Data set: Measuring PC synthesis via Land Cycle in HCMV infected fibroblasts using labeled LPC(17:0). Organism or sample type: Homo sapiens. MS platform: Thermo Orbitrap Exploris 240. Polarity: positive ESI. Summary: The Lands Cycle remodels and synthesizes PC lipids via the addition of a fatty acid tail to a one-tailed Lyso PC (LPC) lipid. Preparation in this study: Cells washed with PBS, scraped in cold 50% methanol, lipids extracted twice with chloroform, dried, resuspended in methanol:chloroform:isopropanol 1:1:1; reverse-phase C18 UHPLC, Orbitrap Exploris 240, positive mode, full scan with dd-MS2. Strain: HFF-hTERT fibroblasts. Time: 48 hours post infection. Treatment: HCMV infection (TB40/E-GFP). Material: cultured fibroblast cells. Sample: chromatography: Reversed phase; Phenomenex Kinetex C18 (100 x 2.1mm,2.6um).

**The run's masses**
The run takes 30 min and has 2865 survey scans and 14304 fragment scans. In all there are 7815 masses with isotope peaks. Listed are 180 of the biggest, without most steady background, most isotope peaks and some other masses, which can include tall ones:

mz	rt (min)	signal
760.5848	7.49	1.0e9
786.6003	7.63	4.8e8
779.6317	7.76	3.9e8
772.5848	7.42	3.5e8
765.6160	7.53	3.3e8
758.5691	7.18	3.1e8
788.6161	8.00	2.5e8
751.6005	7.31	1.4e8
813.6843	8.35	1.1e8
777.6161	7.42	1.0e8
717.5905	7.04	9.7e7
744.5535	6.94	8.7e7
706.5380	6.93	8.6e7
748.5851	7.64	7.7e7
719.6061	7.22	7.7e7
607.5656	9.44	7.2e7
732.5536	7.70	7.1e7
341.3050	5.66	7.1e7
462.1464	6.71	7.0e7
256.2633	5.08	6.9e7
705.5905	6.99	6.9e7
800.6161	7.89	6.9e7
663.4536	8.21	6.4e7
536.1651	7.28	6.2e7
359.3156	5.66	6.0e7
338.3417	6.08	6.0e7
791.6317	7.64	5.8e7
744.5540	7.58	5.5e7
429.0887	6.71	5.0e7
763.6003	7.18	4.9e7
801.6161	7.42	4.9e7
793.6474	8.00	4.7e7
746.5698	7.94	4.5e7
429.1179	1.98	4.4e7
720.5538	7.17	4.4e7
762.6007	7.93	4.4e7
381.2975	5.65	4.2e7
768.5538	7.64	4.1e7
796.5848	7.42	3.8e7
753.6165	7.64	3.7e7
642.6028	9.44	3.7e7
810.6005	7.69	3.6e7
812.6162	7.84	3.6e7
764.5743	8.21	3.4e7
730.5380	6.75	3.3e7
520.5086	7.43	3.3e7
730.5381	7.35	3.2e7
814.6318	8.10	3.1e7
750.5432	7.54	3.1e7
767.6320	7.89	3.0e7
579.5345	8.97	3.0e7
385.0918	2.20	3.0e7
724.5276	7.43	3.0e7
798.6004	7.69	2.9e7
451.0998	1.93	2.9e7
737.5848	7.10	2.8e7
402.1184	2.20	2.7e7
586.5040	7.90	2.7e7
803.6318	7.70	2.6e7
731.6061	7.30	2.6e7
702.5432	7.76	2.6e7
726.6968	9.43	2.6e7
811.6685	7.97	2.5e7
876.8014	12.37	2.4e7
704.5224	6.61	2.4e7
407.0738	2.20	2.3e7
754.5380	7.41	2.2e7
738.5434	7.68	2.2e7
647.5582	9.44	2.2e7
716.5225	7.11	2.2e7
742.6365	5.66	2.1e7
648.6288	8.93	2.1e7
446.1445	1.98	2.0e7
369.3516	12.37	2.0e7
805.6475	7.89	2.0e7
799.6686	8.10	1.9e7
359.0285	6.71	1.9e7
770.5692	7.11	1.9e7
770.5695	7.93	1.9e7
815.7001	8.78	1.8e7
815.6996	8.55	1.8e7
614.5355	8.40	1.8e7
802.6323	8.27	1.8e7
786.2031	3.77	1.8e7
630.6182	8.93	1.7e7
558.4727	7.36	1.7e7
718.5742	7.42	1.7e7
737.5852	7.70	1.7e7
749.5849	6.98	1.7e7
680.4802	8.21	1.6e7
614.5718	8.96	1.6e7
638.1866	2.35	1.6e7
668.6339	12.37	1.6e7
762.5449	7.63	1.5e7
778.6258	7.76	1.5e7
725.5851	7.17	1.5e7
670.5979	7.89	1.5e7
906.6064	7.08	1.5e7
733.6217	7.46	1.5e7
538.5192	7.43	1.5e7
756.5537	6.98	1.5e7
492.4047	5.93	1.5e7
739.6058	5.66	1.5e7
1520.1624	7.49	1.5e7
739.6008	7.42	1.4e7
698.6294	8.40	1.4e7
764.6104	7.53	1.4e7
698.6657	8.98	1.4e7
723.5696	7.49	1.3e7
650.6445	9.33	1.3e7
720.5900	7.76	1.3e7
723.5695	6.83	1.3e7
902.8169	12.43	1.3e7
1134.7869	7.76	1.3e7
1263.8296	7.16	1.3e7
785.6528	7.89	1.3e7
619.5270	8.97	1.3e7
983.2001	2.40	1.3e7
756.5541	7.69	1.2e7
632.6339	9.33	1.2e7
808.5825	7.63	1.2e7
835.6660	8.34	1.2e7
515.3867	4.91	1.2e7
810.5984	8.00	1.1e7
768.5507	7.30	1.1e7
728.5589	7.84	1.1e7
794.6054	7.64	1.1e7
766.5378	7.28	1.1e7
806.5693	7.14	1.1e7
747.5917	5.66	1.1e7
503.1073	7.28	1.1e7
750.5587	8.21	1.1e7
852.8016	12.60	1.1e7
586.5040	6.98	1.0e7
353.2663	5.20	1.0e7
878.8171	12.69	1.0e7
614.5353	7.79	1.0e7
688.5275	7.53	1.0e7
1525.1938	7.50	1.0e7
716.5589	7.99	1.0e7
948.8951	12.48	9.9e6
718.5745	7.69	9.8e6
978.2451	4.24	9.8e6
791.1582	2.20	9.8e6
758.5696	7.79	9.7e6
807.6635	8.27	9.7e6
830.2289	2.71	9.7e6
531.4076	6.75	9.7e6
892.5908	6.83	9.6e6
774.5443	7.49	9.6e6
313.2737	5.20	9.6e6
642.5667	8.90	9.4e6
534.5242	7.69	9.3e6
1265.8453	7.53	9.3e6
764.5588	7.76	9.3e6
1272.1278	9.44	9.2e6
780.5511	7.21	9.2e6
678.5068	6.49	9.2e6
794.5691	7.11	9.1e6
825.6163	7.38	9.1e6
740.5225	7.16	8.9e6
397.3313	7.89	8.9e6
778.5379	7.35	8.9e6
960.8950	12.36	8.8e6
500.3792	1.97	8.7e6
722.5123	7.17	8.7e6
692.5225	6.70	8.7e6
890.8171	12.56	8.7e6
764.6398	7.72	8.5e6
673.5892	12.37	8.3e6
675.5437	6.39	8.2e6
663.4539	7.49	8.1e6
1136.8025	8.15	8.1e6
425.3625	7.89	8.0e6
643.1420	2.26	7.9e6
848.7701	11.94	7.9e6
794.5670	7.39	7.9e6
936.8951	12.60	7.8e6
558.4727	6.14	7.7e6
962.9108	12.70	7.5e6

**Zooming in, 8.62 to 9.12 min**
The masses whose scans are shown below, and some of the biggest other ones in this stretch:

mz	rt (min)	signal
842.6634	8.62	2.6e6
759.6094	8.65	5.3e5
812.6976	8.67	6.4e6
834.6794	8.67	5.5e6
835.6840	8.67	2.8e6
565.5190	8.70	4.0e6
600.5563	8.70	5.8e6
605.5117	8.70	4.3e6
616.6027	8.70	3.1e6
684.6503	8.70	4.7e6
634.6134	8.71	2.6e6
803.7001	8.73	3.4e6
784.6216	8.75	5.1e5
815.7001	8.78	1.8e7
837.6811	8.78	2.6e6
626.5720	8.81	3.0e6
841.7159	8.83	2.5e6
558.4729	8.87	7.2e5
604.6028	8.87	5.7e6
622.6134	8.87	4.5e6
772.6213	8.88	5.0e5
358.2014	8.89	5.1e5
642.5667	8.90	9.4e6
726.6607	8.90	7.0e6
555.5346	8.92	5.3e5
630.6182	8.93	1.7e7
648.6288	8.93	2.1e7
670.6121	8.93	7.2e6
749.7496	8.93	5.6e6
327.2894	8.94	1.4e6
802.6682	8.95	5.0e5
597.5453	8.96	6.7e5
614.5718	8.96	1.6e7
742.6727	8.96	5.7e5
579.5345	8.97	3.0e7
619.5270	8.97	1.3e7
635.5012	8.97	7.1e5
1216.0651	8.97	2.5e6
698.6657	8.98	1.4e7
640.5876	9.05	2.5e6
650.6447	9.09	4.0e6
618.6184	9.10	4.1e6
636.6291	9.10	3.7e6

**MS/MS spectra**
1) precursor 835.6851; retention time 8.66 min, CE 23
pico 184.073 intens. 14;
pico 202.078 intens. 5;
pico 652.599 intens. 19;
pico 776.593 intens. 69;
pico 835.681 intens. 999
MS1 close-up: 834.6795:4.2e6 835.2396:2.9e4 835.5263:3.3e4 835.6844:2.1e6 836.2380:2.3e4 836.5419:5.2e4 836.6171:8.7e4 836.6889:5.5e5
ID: Best ion formula, uncertain: C48H93NNaO8+. What was isolated is the M+1 isotope of that ion.

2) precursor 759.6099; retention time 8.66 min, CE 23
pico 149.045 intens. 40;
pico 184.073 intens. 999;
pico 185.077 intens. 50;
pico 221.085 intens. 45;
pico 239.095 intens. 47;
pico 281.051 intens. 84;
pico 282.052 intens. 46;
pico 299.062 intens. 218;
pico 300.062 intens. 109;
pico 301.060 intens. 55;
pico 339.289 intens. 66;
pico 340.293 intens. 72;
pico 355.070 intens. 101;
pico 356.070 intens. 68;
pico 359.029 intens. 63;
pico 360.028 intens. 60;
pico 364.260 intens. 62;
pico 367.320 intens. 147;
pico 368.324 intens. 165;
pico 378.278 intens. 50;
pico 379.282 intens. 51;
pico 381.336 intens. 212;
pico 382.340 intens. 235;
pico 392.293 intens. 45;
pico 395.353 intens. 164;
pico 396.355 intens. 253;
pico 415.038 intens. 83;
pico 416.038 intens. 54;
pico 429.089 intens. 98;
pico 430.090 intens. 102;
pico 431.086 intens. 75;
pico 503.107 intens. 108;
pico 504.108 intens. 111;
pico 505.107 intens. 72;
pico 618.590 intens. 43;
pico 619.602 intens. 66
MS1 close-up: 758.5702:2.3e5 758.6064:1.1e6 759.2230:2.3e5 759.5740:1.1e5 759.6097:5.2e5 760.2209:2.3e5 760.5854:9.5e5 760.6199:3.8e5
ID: Tentatively the lipid PE O-38:2 (C43H84NO7P, [M+H]+). What was isolated is the M+1 isotope of that ion. The spectrum may be mixed.

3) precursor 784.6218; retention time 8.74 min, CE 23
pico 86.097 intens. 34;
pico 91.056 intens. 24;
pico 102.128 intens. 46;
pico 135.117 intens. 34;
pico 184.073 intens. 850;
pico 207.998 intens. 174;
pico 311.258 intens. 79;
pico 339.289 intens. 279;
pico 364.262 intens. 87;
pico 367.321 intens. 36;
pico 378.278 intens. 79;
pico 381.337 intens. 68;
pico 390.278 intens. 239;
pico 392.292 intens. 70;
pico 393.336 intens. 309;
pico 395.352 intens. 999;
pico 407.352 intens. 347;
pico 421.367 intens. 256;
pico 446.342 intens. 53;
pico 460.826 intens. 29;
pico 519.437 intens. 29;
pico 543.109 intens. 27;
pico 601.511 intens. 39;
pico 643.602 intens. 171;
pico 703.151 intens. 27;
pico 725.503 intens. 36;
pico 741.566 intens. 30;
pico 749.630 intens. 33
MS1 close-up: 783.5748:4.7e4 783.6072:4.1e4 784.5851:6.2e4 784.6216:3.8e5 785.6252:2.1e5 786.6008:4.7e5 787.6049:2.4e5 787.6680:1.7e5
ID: Composition C45H87NO7P+; not identified further. Likely class: Glycerophospholipids.

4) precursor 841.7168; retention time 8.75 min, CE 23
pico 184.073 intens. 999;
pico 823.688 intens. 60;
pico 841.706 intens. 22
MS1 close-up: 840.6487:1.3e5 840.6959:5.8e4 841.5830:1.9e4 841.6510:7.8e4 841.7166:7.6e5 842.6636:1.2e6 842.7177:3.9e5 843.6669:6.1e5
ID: Level 3: SM 44:2;O2 | C49H97N2O6P | [M+H]+. Only the total of carbons and double bonds is known.

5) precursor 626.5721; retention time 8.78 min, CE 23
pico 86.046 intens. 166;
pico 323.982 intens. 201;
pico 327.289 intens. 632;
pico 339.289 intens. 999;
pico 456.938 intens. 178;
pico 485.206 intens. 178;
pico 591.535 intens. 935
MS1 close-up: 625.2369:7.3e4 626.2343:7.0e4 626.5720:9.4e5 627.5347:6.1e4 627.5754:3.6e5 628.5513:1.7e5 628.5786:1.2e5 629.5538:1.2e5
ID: Fragments: 591.535 C38H71O4+, 339.289 C21H39O3+, 327.289 C20H39O3+. [M+NH4]+ of DG 17:0_18:1, C38H72O5 (rule-based lipid annotation).

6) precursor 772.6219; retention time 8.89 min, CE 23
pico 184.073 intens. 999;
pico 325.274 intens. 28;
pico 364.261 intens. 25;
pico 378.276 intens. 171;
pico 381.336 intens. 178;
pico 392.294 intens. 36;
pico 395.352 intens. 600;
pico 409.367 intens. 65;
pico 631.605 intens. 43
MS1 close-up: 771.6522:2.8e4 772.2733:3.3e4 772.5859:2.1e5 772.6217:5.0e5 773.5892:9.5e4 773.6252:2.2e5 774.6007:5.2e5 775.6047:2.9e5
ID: Fragments: 395.352 C25H47O3+, 381.336 C24H45O3+, 378.276 C19H41NO4P+, 184.073 C5H15NO4P+. Lipid: PC O-36:2 (C44H86NO7P, [M+H]+).

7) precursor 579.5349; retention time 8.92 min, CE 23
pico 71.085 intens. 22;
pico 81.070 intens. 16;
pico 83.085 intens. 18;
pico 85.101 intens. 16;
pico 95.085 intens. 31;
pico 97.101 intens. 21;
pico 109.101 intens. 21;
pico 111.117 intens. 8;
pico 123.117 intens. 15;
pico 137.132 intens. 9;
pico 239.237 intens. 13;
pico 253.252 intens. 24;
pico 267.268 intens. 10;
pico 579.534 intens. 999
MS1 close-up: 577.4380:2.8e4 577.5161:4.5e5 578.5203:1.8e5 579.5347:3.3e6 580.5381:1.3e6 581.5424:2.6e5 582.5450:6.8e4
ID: Fragment formulas: 253.252 C17H33O+, 95.085 C7H11+. Composition C37H71O4+; not identified further.

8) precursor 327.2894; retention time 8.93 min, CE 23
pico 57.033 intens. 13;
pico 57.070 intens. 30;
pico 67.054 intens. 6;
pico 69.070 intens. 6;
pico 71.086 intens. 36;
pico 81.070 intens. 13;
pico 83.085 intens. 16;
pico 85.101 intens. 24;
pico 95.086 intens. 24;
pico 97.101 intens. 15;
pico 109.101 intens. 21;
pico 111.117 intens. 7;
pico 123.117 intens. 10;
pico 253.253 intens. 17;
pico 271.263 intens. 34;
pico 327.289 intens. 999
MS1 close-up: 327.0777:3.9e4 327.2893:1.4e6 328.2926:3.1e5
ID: Assigned product ions: 271.263 C17H35O2+, 71.086 C5H11+. Composition C20H39O3+; not identified further. Possibly formed in the source.

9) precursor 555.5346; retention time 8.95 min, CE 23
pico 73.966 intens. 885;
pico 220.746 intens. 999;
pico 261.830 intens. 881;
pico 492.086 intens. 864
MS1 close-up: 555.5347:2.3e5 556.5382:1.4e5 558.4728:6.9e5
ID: Reads as inorganic or metal-containing ion.

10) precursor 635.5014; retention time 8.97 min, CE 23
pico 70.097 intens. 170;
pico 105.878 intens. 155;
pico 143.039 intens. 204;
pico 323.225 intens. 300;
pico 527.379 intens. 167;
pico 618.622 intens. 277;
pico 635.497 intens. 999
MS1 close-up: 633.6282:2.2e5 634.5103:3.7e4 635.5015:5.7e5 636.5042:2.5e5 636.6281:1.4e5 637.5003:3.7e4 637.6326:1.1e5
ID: Best ion formula, uncertain: C37H72KO5+. This ion alone may not settle the call.

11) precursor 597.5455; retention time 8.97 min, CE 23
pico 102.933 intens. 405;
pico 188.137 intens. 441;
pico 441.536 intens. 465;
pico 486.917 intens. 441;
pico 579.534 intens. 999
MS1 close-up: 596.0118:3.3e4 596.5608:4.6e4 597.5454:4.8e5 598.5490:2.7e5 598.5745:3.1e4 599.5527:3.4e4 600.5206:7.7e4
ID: Elutes with scan 10, and together they fit one molecule, C37H72O5, as [M+K]+ there and [M+H]+ here. The ion is then C37H73O5+.

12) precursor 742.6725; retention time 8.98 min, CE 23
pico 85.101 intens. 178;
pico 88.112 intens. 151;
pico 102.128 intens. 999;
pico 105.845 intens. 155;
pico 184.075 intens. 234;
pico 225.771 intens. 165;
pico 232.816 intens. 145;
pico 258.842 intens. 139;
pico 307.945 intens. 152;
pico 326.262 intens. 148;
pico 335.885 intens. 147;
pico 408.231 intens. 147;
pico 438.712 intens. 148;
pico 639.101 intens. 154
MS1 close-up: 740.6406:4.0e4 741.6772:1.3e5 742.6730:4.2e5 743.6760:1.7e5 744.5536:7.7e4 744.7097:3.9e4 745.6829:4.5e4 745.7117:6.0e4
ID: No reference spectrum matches. No confident formula.

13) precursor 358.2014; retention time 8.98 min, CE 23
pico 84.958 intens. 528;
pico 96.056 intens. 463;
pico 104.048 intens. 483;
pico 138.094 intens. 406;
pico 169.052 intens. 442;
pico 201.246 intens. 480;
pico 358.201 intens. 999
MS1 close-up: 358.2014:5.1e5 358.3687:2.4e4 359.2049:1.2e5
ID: Best ion formula, uncertain: C21H28NO4+. A better scan would help confirm this.

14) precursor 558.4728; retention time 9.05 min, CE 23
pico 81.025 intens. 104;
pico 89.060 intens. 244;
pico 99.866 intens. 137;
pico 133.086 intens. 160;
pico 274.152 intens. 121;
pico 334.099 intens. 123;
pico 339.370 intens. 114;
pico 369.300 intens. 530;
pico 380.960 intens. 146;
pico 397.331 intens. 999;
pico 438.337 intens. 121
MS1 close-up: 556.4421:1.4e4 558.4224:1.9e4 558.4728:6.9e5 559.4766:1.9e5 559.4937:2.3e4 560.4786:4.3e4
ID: Best ion formula, uncertain: C32H64NO6+.

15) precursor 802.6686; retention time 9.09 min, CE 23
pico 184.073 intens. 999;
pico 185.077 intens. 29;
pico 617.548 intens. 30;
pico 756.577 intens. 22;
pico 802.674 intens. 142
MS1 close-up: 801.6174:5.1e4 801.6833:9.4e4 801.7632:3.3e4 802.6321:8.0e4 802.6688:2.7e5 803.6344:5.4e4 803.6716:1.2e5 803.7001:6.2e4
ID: [M+H]+ of PC O-38:1, C46H92NO7P (rule-based lipid annotation).

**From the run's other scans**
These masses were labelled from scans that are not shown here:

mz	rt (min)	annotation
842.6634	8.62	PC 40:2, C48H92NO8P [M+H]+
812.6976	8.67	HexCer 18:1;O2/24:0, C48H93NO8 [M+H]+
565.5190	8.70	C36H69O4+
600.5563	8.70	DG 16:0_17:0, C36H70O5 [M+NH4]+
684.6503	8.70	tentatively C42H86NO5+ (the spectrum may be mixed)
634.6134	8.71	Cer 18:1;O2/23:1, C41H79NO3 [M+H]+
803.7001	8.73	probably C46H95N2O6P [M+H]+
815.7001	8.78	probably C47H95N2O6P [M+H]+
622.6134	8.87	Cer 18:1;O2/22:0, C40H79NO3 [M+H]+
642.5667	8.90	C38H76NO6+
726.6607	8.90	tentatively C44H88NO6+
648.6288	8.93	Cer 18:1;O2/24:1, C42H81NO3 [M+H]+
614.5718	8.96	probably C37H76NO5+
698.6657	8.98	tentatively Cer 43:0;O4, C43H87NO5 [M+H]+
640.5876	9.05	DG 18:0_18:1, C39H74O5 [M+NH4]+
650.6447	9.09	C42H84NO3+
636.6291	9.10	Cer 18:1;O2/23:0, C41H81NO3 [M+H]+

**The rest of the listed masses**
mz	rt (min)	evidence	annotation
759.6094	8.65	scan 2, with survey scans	probably an isotope peak of 758.6060
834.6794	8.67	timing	probably [M+Na]+ of the molecule that gives 812.6976 (HexCer 18:1;O2/24:0)
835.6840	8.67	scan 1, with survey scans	probably an isotope peak of 834.6794
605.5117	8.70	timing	probably [M+Na]+ of the molecule that gives 600.5563 (DG 16:0_17:0)
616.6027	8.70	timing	probably [M+H-H2O]+ of the molecule that gives 634.6134 (Cer 18:1;O2/23:1)
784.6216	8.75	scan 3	C45H87NO7P+
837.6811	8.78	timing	probably [M+Na]+ of the molecule that gives 815.7001 (C47H95N2O6P)
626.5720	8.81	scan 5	DG 17:0_18:1, C38H72O5 [M+NH4]+
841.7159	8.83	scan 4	SM 44:2;O2, C49H97N2O6P [M+H]+
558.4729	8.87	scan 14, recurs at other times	tentatively C32H64NO6+ (perhaps background, or a peak's tail)
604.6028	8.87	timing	probably [M+H-H2O]+ of the molecule that gives 622.6134 (Cer 18:1;O2/22:0)
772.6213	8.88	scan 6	PC O-36:2, C44H86NO7P [M+H]+
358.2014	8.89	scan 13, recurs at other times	tentatively C21H28NO4+ (perhaps background, or a peak's tail)
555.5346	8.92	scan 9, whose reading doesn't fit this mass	unknown
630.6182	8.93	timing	probably [M+H-H2O]+ of the molecule that gives 648.6288 (Cer 18:1;O2/24:1)
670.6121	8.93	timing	probably [M+Na]+ of the molecule that gives 648.6288 (Cer 18:1;O2/24:1)
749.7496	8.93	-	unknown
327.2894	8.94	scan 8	C20H39O3+
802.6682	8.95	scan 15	PC O-38:1, C46H92NO7P [M+H]+
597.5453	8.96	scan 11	probably C37H72O5 [M+H]+
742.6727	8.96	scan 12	unknown
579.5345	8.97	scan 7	C37H71O4+
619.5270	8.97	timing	probably [M+Na]+ of the molecule that gives 597.5453 (C37H72O5)
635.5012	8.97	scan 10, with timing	probably [M+K]+ of the molecule that gives 597.5453 (C37H72O5)
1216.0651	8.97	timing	probably [2M+Na]+ of the molecule that gives 597.5453 (C37H72O5)
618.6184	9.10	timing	probably [M+H-H2O]+ of the molecule that gives 636.6291 (Cer 18:1;O2/23:0)

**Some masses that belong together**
- At 8.67 min, 2 masses probably come from one molecule, HexCer 18:1;O2/24:0 (C48H93NO8): 812.6976 [M+H]+ and 834.6794 [M+Na]+.
- At 8.70 min, 2 masses probably come from one molecule, DG 16:0_17:0 (C36H70O5): 600.5563 [M+NH4]+ and 605.5117 [M+Na]+.
- At 8.71 min, 2 masses probably come from one molecule, Cer 18:1;O2/23:1 (C41H79NO3): 634.6134 [M+H]+ and 616.6027 [M+H-H2O]+.
- At 8.78 min, 2 masses probably come from one molecule, C47H95N2O6P: 815.7001 [M+H]+ and 837.6811 [M+Na]+.
- At 8.87 min, 2 masses probably come from one molecule, Cer 18:1;O2/22:0 (C40H79NO3): 622.6134 [M+H]+ and 604.6028 [M+H-H2O]+.
- At 8.93 min, 3 masses probably come from one molecule, Cer 18:1;O2/24:1 (C42H81NO3): 648.6288 [M+H]+, 670.6121 [M+Na]+ and 630.6182 [M+H-H2O]+.
- At 8.96 min, 4 masses probably come from one molecule, C37H72O5: 597.5453 [M+H]+, 619.5270 [M+Na]+, 635.5012 [M+K]+ and 1216.0651 [2M+Na]+.
- At 9.10 min, 2 masses probably come from one molecule, Cer 18:1;O2/23:0 (C41H81NO3): 636.6291 [M+H]+ and 618.6184 [M+H-H2O]+.